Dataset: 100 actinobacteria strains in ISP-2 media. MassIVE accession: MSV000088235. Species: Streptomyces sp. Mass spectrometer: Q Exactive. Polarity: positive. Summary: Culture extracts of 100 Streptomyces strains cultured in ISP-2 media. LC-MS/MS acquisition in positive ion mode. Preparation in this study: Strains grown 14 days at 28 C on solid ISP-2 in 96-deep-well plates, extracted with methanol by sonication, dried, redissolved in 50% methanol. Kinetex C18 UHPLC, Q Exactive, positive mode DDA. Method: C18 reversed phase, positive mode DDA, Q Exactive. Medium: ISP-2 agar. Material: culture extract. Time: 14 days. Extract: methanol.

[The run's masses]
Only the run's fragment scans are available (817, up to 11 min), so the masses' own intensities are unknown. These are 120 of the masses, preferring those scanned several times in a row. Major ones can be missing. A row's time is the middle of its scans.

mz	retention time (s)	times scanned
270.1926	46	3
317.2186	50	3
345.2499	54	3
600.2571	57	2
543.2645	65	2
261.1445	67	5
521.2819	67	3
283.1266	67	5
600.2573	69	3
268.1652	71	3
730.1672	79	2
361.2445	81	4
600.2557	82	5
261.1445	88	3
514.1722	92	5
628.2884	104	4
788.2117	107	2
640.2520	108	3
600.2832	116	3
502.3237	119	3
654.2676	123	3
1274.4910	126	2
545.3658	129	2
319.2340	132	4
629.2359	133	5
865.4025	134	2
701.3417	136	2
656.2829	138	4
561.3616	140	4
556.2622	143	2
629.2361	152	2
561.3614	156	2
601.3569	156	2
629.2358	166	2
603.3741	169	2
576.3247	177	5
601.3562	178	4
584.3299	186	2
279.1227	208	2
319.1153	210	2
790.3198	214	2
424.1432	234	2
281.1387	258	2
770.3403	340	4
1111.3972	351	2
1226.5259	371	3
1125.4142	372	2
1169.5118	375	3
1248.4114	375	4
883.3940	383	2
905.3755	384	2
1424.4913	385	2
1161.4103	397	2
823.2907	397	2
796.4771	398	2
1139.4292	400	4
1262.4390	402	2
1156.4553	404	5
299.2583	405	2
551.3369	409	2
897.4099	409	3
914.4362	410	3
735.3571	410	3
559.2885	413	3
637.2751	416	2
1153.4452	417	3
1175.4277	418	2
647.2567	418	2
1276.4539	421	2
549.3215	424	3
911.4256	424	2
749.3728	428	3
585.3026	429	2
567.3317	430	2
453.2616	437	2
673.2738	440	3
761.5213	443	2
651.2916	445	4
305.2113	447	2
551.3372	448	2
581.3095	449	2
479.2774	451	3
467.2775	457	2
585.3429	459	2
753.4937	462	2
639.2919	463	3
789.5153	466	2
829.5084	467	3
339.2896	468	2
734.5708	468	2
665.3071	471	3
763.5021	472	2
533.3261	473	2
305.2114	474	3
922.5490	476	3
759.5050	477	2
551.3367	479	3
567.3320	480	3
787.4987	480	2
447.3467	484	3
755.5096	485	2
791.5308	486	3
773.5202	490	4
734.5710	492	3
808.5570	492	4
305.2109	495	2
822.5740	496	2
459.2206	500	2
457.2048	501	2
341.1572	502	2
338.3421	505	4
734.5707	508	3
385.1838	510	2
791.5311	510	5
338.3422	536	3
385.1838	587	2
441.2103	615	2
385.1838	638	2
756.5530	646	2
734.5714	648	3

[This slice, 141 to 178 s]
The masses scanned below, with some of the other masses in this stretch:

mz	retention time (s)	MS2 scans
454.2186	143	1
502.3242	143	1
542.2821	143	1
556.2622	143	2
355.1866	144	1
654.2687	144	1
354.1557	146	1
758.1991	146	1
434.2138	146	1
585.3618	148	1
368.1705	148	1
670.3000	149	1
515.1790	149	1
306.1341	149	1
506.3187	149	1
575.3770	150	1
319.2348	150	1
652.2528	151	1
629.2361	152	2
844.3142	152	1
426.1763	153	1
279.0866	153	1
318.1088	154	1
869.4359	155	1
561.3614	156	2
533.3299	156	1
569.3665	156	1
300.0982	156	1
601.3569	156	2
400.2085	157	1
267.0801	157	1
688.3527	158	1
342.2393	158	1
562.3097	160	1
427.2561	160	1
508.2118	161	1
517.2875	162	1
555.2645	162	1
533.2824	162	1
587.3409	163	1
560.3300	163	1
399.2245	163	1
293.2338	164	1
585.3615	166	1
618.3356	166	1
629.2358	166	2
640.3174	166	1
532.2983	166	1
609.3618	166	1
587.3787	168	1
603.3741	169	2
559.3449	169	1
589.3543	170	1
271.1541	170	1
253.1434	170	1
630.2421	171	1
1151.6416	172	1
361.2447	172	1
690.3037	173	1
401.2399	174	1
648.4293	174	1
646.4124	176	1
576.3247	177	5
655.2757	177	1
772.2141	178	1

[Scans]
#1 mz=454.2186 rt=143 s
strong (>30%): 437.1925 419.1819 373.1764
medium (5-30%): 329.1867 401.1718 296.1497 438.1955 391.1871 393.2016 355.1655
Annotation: Best ion formula, uncertain: C21H32N3O8+.
Fragment ions: 296.1497 C15H22NO5+; 329.1867 C19H25N2O3+; 355.1655 C20H23N2O4+; 373.1764 C20H25N2O5+; 391.1871 C20H27N2O6+ (CH5NO2 lost); 393.2016 C20H29N2O6+ (CH3NO2 lost); 401.1718 C21H25N2O6+ (2 H2O + NH3 lost); 419.1819 C21H27N2O7+ (H2O + NH3 lost); 437.1925 C21H29N2O8+ (NH3 lost)

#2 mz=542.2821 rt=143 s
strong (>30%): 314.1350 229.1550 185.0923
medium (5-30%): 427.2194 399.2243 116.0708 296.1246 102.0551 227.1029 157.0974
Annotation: C24H40N5O9+; most likely C24H39N5O9 as [M+H]+. No structure assigned.
Fragment ions: 102.0551 C4H8NO2+; 116.0708 C5H10NO2+; 157.0974 C7H13N2O2+; 185.0923 C8H13N2O3+; 227.1029 C10H15N2O4+; 229.1550 C11H21N2O3+; 296.1246 C13H18N3O5+; 314.1350 C13H20N3O6+; 399.2243 C18H31N4O6+; 427.2194 C19H31N4O7+

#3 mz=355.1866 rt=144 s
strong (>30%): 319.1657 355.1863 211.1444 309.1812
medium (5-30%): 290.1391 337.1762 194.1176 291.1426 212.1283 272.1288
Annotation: C17H27N2O6+; most likely C17H26N2O6 as [M+H]+. No structure assigned.
Chance of each structure for C17H26N2O6 [M+H]+: 27% CC(C)CC1C(=O)N2CCCC2C2(O)OC(C(=O)O)(C(C)C)C(=O)N12; 73% other
Fragment ions: 194.1176 C11H16NO2+; 211.1444 C11H19N2O2+; 212.1283 C11H18NO3+; 272.1288 C16H18NO3+; 290.1391 C16H20NO4+; 309.1812 C16H25N2O4+ (CH2O2 lost); 319.1657 C17H23N2O4+ (2 H2O lost); 337.1762 C17H25N2O5+ (H2O lost); 355.1863 C17H27N2O6+ (precursor)

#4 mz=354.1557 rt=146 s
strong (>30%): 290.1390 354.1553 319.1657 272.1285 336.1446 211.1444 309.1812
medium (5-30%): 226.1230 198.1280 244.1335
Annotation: Composition C17H24NO7+; not identified further.
Fragment ions: 198.1280 C14H16N+; 226.1230 C15H16NO+; 244.1335 C15H18NO2+; 272.1285 C16H18NO3+; 290.1390 C16H20NO4+ (CH2O2 + H2O lost); 336.1446 C17H22NO6+ (H2O lost); 354.1553 C17H24NO7+ (precursor)

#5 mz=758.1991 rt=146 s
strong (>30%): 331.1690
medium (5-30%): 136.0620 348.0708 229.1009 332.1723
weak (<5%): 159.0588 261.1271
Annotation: Composition C25H42N7O14P2S+; not identified further. Likely class: Fatty Acyls.
Fragment ions: 136.0620 C5H6N5+; 159.0588 C6H11N2OS+

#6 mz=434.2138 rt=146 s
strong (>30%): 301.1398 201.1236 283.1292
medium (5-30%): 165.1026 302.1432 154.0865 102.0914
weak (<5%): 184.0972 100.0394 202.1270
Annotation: Ranked ion formulas (unconfirmed): C18H32N3O9+ 0.55. If right, neutral C18H31N3O9, [M+H]+. Under C18H32N3O9+: peaks explained: 301.1398 C13H21N2O6+, 283.1292 C13H19N2O5+, 201.1236 C9H17N2O3+, 184.0972 C9H14NO3+, 165.1026 C9H13N2O+, 154.0865 C8H12NO2+, 102.0914 C5H12NO+, 100.0394 C4H6NO2+.

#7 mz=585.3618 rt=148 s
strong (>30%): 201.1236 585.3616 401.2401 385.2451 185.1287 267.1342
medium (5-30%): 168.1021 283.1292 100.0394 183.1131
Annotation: Tentative: dehydroxynocardamine (C27H48N6O8, [M+H]+), O=C1CCC(=O)NCCCCCN(O)C(=O)CCC(=O)NCCCCCN(O)C(=O)CCC(=O)NCCCCCN1, or a close isomer.
Fragment ions: 100.0394 C4H6NO2+; 168.1021 C9H14NO2+; 183.1131 C9H15N2O2+; 185.1287 C9H17N2O2+; 201.1236 C9H17N2O3+; 267.1342 C13H19N2O4+; 283.1292 C13H19N2O5+; 385.2451 C18H33N4O5+; 401.2401 C18H33N4O6+; 585.3616 C27H49N6O8+ (precursor)

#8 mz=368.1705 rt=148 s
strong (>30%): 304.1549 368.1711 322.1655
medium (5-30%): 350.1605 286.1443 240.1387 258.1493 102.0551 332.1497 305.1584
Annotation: C18H26NO7+; most likely C18H25NO7 as [M+H]+. No structure assigned.
Fragment ions: 102.0551 C4H8NO2+; 240.1387 C16H18NO+; 258.1493 C16H20NO2+; 286.1443 C17H20NO3+; 304.1549 C17H22NO4+ (CH2O2 + H2O lost); 322.1655 C17H24NO5+ (CH2O2 lost); 332.1497 C18H22NO5+ (2 H2O lost); 350.1605 C18H24NO6+ (H2O lost); 368.1711 C18H26NO7+ (precursor)

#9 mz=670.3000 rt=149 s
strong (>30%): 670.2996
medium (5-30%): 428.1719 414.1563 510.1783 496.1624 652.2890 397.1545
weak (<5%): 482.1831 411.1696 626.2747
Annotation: Ranked ion formulas (unconfirmed): C31H48N3O11S+ 0.36. Neutral losses: H2O to 652.2890.

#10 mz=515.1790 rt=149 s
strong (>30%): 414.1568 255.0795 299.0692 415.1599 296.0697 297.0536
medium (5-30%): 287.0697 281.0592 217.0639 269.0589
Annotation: Not annotated.

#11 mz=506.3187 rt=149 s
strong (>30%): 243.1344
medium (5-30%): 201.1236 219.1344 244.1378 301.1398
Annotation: Unassigned.

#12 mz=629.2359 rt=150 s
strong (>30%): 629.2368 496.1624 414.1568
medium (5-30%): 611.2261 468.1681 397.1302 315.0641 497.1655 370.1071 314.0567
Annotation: Neutral losses: H2O to 611.2261.

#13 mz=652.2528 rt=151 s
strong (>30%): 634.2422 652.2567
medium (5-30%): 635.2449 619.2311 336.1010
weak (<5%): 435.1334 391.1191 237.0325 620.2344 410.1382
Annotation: Neutral losses: H2O to 634.2422.

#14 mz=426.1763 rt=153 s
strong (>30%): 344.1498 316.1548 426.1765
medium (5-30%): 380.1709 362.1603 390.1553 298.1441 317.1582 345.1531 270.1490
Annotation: Best ion formula, uncertain: C20H28NO9+.
Fragment ions: 270.1490 C17H20NO2+; 298.1441 C18H20NO3+; 316.1548 C18H22NO4+; 344.1498 C19H22NO5+; 362.1603 C19H24NO6+ (CH2O2 + H2O lost); 380.1709 C19H26NO7+ (CH2O2 lost); 390.1553 C20H24NO7+ (2 H2O lost); 426.1765 C20H28NO9+ (precursor)

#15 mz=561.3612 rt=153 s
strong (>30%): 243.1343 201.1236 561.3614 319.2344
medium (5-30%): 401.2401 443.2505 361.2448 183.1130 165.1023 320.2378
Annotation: C25H48N6O8, seen as [M+H]+. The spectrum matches deferoxamine, O=C(CCC(=O)N(O)CCCCCNC(=O)CCC(=O)N(O)CCCCCN)NCCCCCN(O)C(C)=O (MSI level 2).
Fragment ions: 165.1023 C9H13N2O+; 183.1130 C9H15N2O2+; 201.1236 C9H17N2O3+; 243.1343 C11H19N2O4+; 319.2344 C14H31N4O4+; 361.2448 C16H33N4O5+; 401.2401 C18H33N4O6+; 443.2505 C20H35N4O7+; 561.3614 C25H49N6O8+ (precursor)

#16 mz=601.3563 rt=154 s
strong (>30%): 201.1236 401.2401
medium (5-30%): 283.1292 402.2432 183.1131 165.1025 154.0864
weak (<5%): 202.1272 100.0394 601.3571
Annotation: Putatively deferrioxamine E (C27H48N6O9, [M+H]+): O=C1CCC(=O)N(O)CCCCCNC(=O)CCC(=O)N(O)CCCCCNC(=O)CCC(=O)N(O)CCCCCN1.
Fragment ions: 100.0394 C4H6NO2+; 154.0864 C8H12NO2+; 165.1025 C9H13N2O+; 183.1131 C9H15N2O2+; 201.1236 C9H17N2O3+; 283.1292 C13H19N2O5+; 401.2401 C18H33N4O6+; 601.3571 C27H49N6O9+ (precursor)

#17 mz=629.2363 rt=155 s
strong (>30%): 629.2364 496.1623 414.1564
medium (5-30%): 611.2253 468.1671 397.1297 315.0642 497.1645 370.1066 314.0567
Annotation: Best formula C29H33FN6O9 as [M+H]+; not identified further.
Fragment ions: 611.2253 C29H32FN6O8+ (H2O lost); 629.2364 C29H34FN6O9+ (precursor)

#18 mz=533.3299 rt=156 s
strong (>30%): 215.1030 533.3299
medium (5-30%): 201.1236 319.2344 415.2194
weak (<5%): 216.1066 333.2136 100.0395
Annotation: C23H45N6O8+; most likely C23H44N6O8 as [M+H]+. No structure assigned. Likely class: Fatty Acyls.
Fragment ions: 201.1236 C9H17N2O3+; 215.1030 C9H15N2O4+; 319.2344 C14H31N4O4+; 415.2194 C18H31N4O7+; 533.3299 C23H45N6O8+ (precursor)

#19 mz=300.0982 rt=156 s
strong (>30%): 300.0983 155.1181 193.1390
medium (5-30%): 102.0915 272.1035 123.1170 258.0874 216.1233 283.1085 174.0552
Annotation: Composition C15H14N3O4+; not identified further. Another ion of the same compound would help confirm this.

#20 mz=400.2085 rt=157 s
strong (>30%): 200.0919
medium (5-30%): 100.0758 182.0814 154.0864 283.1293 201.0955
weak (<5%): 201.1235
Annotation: Best ion formula, uncertain: C18H30N3O7+.
Fragment ions: 100.0758 C5H10NO+; 154.0864 C8H12NO2+; 182.0814 C9H12NO3+; 200.0919 C9H14NO4+; 283.1293 C13H19N2O5+

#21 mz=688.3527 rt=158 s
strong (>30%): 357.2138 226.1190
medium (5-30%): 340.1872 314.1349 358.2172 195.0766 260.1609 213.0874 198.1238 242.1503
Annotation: No annotation.

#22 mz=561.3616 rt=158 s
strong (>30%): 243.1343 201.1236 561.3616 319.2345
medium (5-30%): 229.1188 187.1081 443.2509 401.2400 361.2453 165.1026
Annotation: Level 2: deferoxamine | C25H48N6O8 | [M+H]+ | CC(=O)N(O)CCCCCNC(=O)CCC(=O)N(O)CCCCCNC(=O)CCC(=O)N(O)CCCCCN.
Fragment ions: 165.1026 C9H13N2O+; 201.1236 C9H17N2O3+; 243.1343 C11H19N2O4+; 319.2345 C14H31N4O4+; 361.2453 C16H33N4O5+; 401.2400 C18H33N4O6+; 443.2509 C20H35N4O7+; 561.3616 C25H49N6O8+ (precursor)

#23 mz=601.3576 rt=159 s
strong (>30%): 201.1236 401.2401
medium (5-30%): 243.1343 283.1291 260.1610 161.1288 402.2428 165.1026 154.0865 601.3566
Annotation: Formula C27H48N6O9, ion [M+H]+. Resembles deferrioxamine E (O=C1CCC(=O)N(O)CCCCCNC(=O)CCC(=O)N(O)CCCCCNC(=O)CCC(=O)N(O)CCCCCN1) but not peak for peak; possibly an isomer.
Fragment ions: 154.0865 C8H12NO2+; 165.1026 C9H13N2O+; 201.1236 C9H17N2O3+; 283.1291 C13H19N2O5+; 401.2401 C18H33N4O6+; 601.3566 C27H49N6O9+ (precursor)

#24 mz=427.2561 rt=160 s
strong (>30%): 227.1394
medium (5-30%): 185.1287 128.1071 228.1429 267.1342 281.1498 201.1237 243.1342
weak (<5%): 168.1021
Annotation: Best ion formula, uncertain: C20H35N4O6+.
Fragment ions: 128.1071 C7H14NO+; 168.1021 C9H14NO2+; 185.1287 C9H17N2O2+; 201.1237 C9H17N2O3+; 227.1394 C11H19N2O3+; 243.1342 C11H19N2O4+; 267.1342 C13H19N2O4+; 281.1498 C14H21N2O4+

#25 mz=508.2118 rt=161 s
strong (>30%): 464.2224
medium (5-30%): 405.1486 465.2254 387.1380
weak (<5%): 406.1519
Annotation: Ranked ion formulas (unconfirmed): C24H34N3O7S+ 0.17. Neutral losses: CO2 to 464.2224.

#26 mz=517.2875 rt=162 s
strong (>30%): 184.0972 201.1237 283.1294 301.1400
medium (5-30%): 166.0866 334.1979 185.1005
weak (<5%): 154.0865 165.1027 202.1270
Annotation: C23H41N4O9+; most likely C23H40N4O9 as [M+H]+. No structure assigned.
Fragment ions: 154.0865 C8H12NO2+; 166.0866 C9H12NO2+; 184.0972 C9H14NO3+; 201.1237 C9H17N2O3+; 283.1294 C13H19N2O5+; 301.1400 C13H21N2O6+; 334.1979 C14H28N3O6+

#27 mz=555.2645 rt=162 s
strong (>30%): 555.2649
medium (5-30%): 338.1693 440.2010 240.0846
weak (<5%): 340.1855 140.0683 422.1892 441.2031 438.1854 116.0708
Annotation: By mass alone: 116.0708 C5H10NO2+.

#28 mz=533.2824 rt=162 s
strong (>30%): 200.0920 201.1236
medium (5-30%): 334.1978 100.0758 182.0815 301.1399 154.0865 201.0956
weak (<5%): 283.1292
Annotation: By mass alone: 154.0865 C8H12NO2+, 100.0758 C5H10NO+.

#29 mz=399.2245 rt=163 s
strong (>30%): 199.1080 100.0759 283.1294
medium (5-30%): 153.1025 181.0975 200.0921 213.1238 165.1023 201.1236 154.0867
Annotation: Ranked ion formulas (unconfirmed): C18H31N4O6+ 0.38. By mass alone: 165.1023 C9H13N2O+, 154.0867 C8H12NO2+, 153.1025 C8H13N2O+, 100.0759 C5H10NO+.

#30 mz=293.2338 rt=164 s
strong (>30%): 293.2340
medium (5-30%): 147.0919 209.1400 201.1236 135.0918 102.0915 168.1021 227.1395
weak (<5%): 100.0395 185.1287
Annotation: By mass alone: 147.0919 C9H11N2+, 135.0918 C8H11N2+, 102.0915 C5H12NO+.

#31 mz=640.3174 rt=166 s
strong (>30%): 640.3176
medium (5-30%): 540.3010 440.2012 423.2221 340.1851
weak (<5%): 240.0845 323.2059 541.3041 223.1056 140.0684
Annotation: C27H47N5NaO11+; most likely C27H47N5O11 as [M+Na]+. No structure assigned. Likely class: Fatty Acyls.
Fragment ions: 140.0684 C5H11NNaO2+; 223.1056 C9H16N2NaO3+; 240.0845 C9H15NNaO5+; 340.1851 C14H27N3NaO5+; 440.2012 C18H31N3NaO8+; 540.3010 C23H43N5NaO8+; 640.3176 C27H47N5NaO11+ (precursor)

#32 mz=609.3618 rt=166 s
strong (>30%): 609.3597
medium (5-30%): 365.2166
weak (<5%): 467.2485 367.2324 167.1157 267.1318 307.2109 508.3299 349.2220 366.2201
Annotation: Tentatively CC(=O)NCCCCCNC(=O)CCC(=O)N(O)CCCCCNC(=O)CCC(=O)N(O)CCCCCNC(C)=O or a related isomer (C27H50N6O8, [M+Na]+).
Chance of each structure for C27H50N6O8 [M+Na]+: 38% CC(=O)NCCCCCNC(=O)CCC(=O)N(O)CCCCCNC(=O)CCC(=O)N(O)CCCCCNC(C)=O; 9% CC(=O)NCCCCCNC(=O)CCC(=O)NCCCCCN(O)C(=O)CCC(=O)NCCCCCN(O)C(C)=O; 53% other
Fragment ions: 167.1157 C7H16N2NaO+; 267.1318 C11H20N2NaO4+; 467.2485 C20H36N4NaO7+; 609.3597 C27H50N6NaO8+ (precursor)

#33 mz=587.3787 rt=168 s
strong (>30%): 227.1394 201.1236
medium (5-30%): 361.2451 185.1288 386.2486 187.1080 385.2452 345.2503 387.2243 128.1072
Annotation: Comes out with scan 32, and together they fit one molecule, C27H50N6O8, as [M+Na]+ there and [M+H]+ here. Tentatively CC(=O)NCCCCCNC(=O)CCC(=O)N(O)CCCCCNC(=O)CCC(=O)N(O)CCCCCNC(C)=O (C27H50N6O8, [M+H]+).
Chance of each structure for C27H50N6O8 [M+H]+: 57% CC(=O)NCCCCCNC(=O)CCC(=O)N(O)CCCCCNC(=O)CCC(=O)N(O)CCCCCNC(C)=O; 12% CC(=O)NCCCCCNC(=O)CCC(=O)NCCCCCN(O)C(=O)CCC(=O)NCCCCCN(O)C(C)=O; 31% other
Fragment ions: 128.1072 C7H14NO+; 185.1288 C9H17N2O2+; 187.1080 C8H15N2O3+; 201.1236 C9H17N2O3+; 227.1394 C11H19N2O3+; 345.2503 C16H33N4O4+; 361.2451 C16H33N4O5+; 385.2452 C18H33N4O5+; 387.2243 C17H31N4O6+

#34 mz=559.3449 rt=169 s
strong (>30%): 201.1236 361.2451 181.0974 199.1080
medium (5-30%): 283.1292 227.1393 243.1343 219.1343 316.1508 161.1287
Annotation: Tentatively CC(=O)N(O)CCCCCNC(=O)CCC(=O)N(O)CC=CCCNC(=O)CCC(=O)N(O)CCCCCN or a related isomer (C25H46N6O8, [M+H]+).
Fragment ions: 161.1287 C7H17N2O2+; 181.0974 C9H13N2O2+; 199.1080 C9H15N2O3+; 201.1236 C9H17N2O3+; 219.1343 C9H19N2O4+; 227.1393 C11H19N2O3+; 243.1343 C11H19N2O4+; 283.1292 C13H19N2O5+; 316.1508 C13H22N3O6+; 361.2451 C16H33N4O5+

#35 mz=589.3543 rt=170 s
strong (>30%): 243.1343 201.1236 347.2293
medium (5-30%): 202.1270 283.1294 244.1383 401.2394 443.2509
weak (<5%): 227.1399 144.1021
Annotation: Tentatively CC(=O)N(O)CCCCCNC(=O)CCC(=O)N(O)CCCCCNC(=O)CCC(=O)N(O)CCCCCNC=O or a related isomer (C26H48N6O9, [M+H]+).
Chance of each structure for C26H48N6O9 [M+H]+: 15% CC(=O)N(O)CCCCCNC(=O)CCC(=O)N(O)CCCCCNC(=O)CCC(=O)N(O)CCCCCNC=O; 4% CC(=O)NCCCCN(O)C(=O)CCC(=O)NCCCCCN(O)C(=O)CCC(=O)NCCCCCN(O)C(C)=O (in silico); 3% CC(=O)N(O)CCCCCNC(=O)CCC(=O)N(O)CCCCCNC(=O)CCC(=O)NCCCCC(N)C(=O)O (in silico); 78% other
Fragment ions: 144.1021 C7H14NO2+; 201.1236 C9H17N2O3+; 227.1399 C11H19N2O3+; 243.1343 C11H19N2O4+; 347.2293 C15H31N4O5+; 401.2394 C18H33N4O6+; 443.2509 C20H35N4O7+

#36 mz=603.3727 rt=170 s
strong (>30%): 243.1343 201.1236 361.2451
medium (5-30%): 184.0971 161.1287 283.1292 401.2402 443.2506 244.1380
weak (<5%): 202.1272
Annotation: Likely CC(=O)NCCCCCN(O)C(=O)CCC(=O)NCCCCCN(O)C(=O)CCC(=O)NCCCCCN(O)C(C)=O or a close isomer (C27H50N6O9, [M+H]+).
Chance of each structure for C27H50N6O9 [M+H]+: 19% CC(=O)NCCCCCN(O)C(=O)CCC(=O)NCCCCCN(O)C(=O)CCC(=O)NCCCCCN(O)C(C)=O; 81% other
Fragment ions: 161.1287 C7H17N2O2+; 184.0971 C9H14NO3+; 201.1236 C9H17N2O3+; 243.1343 C11H19N2O4+; 283.1292 C13H19N2O5+; 361.2451 C16H33N4O5+; 401.2402 C18H33N4O6+; 443.2506 C20H35N4O7+

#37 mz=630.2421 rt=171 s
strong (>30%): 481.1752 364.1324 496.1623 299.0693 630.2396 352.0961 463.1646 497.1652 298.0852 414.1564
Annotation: Ranked ion formulas (unconfirmed): C27H41N3O12P+ 0.51; C32H37N3NaO9+ 0.09. If right, neutral C27H40N3O12P, [M+H]+. Under C27H41N3O12P+: peaks explained: 481.1752 C22H30N2O8P+, 463.1646 C22H28N2O7P+, 414.1564 C22H24NO7+, 364.1324 C18H23NO5P+, 352.0961 C16H19NO6P+, 298.0852 C13H17NO5P+.

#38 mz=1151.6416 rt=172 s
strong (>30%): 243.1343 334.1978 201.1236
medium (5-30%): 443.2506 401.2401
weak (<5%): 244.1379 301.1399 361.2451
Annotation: Tentatively MFO-1, CC(=O)N(O)CCCCCNC(=O)CCC(=O)N(O)CCCCCNC(=O)CCC(=O)N(O)CCCCC(=O)O (C25H45N5O10, [2M+H]+). Another ion of the same compound would help confirm this.
Fragment ions: 201.1236 C9H17N2O3+; 243.1343 C11H19N2O4+

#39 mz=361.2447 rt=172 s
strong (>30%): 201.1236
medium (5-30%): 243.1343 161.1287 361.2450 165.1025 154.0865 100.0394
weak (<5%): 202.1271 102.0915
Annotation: Tentatively CC(=O)N(O)CCCCCNC(=O)CCC(=O)N(O)CCCCCN (C16H32N4O5, [M+H]+). Likely class: Fatty Acyls.
Chance of each structure for C16H32N4O5 [M+H]+: 59% CC(=O)N(O)CCCCCNC(=O)CCC(=O)N(O)CCCCCN; 41% other
Fragment ions: 100.0394 C4H6NO2+; 102.0915 C5H12NO+; 154.0865 C8H12NO2+; 161.1287 C7H17N2O2+; 165.1025 C9H13N2O+; 201.1236 C9H17N2O3+; 243.1343 C11H19N2O4+; 361.2450 C16H33N4O5+ (precursor)

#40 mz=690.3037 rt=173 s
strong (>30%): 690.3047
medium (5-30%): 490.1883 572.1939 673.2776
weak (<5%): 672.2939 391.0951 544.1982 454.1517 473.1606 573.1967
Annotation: Neutral losses: NH3 to 673.2776, H2O to 672.2939.

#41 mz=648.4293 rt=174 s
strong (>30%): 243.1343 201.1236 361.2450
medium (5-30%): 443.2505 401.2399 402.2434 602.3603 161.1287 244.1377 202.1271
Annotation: Tentatively CC(=O)N(O)CCCCCNC(=O)CCC(=O)N(O)CCCCCNC(=O)CCC(=O)N(O)CCCCCNC(=O)C(C)C (C29H54N6O9, [M+NH4]+).
Chance of each structure for C29H54N6O9 [M+NH4]+: 52% CC(=O)N(O)CCCCCNC(=O)CCC(=O)N(O)CCCCCNC(=O)CCC(=O)N(O)CCCCCNC(=O)C(C)C; 15% CCCC(=O)NCCCCCN(O)C(=O)CCC(=O)NCCCCCN(O)C(=O)CCC(=O)NCCCCCN(O)C(C)=O; 33% other
Fragment ions: 161.1287 C7H17N2O2+; 201.1236 C9H17N2O3+; 243.1343 C11H19N2O4+; 361.2450 C16H33N4O5+; 401.2399 C18H33N4O6+; 443.2505 C20H35N4O7+

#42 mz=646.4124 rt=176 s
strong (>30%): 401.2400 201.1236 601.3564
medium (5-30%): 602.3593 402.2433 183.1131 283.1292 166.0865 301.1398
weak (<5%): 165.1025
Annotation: C29H56N7O9+; most likely C29H55N7O9 as [M+H]+. No structure assigned.
Fragment ions: 165.1025 C9H13N2O+; 166.0865 C9H12NO2+; 183.1131 C9H15N2O2+; 201.1236 C9H17N2O3+; 283.1292 C13H19N2O5+; 301.1398 C13H21N2O6+; 401.2400 C18H33N4O6+; 601.3564 C27H49N6O9+ (C2H7N lost)

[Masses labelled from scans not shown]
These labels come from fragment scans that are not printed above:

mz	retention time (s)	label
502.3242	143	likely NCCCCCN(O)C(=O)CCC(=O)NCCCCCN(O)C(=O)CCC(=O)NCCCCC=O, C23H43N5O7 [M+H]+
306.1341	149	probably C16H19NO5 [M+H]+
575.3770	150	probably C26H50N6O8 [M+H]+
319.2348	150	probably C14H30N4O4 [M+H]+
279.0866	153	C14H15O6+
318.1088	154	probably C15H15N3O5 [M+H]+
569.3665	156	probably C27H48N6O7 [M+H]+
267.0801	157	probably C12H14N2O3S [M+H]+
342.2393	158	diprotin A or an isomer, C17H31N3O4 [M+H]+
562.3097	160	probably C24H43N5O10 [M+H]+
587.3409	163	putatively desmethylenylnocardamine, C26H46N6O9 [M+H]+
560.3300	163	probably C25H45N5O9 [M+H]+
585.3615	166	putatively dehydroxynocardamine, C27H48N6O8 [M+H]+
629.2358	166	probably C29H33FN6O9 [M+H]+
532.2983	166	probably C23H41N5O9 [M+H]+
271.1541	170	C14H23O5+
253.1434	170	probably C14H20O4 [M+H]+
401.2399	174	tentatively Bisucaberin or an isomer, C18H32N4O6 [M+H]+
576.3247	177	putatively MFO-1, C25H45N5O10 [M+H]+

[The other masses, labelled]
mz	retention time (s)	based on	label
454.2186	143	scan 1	tentatively C21H32N3O8+
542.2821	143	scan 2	probably C24H39N5O9 [M+H]+
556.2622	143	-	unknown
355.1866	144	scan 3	probably C17H26N2O6 [M+H]+
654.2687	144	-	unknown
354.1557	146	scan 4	C17H24NO7+
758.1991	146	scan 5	C25H42N7O14P2S+
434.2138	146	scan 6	unknown
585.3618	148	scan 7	tentatively dehydroxynocardamine or an isomer, C27H48N6O8 [M+H]+
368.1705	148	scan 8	probably C18H25NO7 [M+H]+
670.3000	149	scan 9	unknown
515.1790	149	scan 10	unknown
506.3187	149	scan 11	unknown
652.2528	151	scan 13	unknown
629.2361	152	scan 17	probably C29H33FN6O9 [M+H]+
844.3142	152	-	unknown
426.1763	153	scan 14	tentatively C20H28NO9+
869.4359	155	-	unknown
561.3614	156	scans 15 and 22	putatively deferoxamine, C25H48N6O8 [M+H]+
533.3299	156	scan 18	probably C23H44N6O8 [M+H]+
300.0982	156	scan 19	probably C15H14N3O4+
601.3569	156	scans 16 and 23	putatively deferrioxamine E, C27H48N6O9 [M+H]+
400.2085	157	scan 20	tentatively C18H30N3O7+
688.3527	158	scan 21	unknown
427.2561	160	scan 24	tentatively C20H35N4O6+
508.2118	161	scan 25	unknown
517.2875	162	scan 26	probably C23H40N4O9 [M+H]+
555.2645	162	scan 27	unknown
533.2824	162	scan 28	unknown
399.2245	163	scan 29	unknown
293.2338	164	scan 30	unknown
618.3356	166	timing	probably [M+H]+ of the molecule that gives 640.3174 (C27H47N5O11)
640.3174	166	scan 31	probably C27H47N5O11 [M+Na]+
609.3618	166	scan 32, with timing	probably [M+Na]+ of the molecule that gives 587.3787 (C27H50N6O8)
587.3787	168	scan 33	tentatively CC(=O)NCCCCCNC(=O)CCC(=O)N(O)CCCCCNC(=O)CCC(=O)N(O)CCCCCNC(C)=O, C27H50N6O8 [M+H]+
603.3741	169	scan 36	likely CC(=O)NCCCCCN(O)C(=O)CCC(=O)NCCCCCN(O)C(=O)CCC(=O)NCCCCCN(O)C(C)=O or an isomer, C27H50N6O9 [M+H]+
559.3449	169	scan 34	tentatively CC(=O)N(O)CCCCCNC(=O)CCC(=O)N(O)CC=CCCNC(=O)CCC(=O)N(O)CCCCCN or an isomer, C25H46N6O8 [M+H]+
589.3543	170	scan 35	tentatively CC(=O)N(O)CCCCCNC(=O)CCC(=O)N(O)CCCCCNC(=O)CCC(=O)N(O)CCCCCNC=O or an isomer, C26H48N6O9 [M+H]+
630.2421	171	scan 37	unknown
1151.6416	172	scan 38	tentatively MFO-1, C25H45N5O10 [2M+H]+
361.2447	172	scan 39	tentatively CC(=O)N(O)CCCCCNC(=O)CCC(=O)N(O)CCCCCN, C16H32N4O5 [M+H]+
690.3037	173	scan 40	unknown
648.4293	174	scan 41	tentatively CC(=O)N(O)CCCCCNC(=O)CCC(=O)N(O)CCCCCNC(=O)CCC(=O)N(O)CCCCCNC(=O)C(C)C, C29H54N6O9 [M+NH4]+
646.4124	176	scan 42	probably C29H55N7O9 [M+H]+
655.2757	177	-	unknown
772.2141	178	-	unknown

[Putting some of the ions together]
- At 166 s, 2 masses probably come from one molecule, C27H47N5O11: 640.3174 [M+Na]+ and 618.3356 [M+H]+.
- At 168 s, 2 masses probably come from one molecule, tentatively CC(=O)NCCCCCNC(=O)CCC(=O)N(O)CCCCCNC(=O)CCC(=O)N(O)CCCCCNC(C)=O (C27H50N6O8): 587.3787 [M+H]+ and 609.3618 [M+Na]+.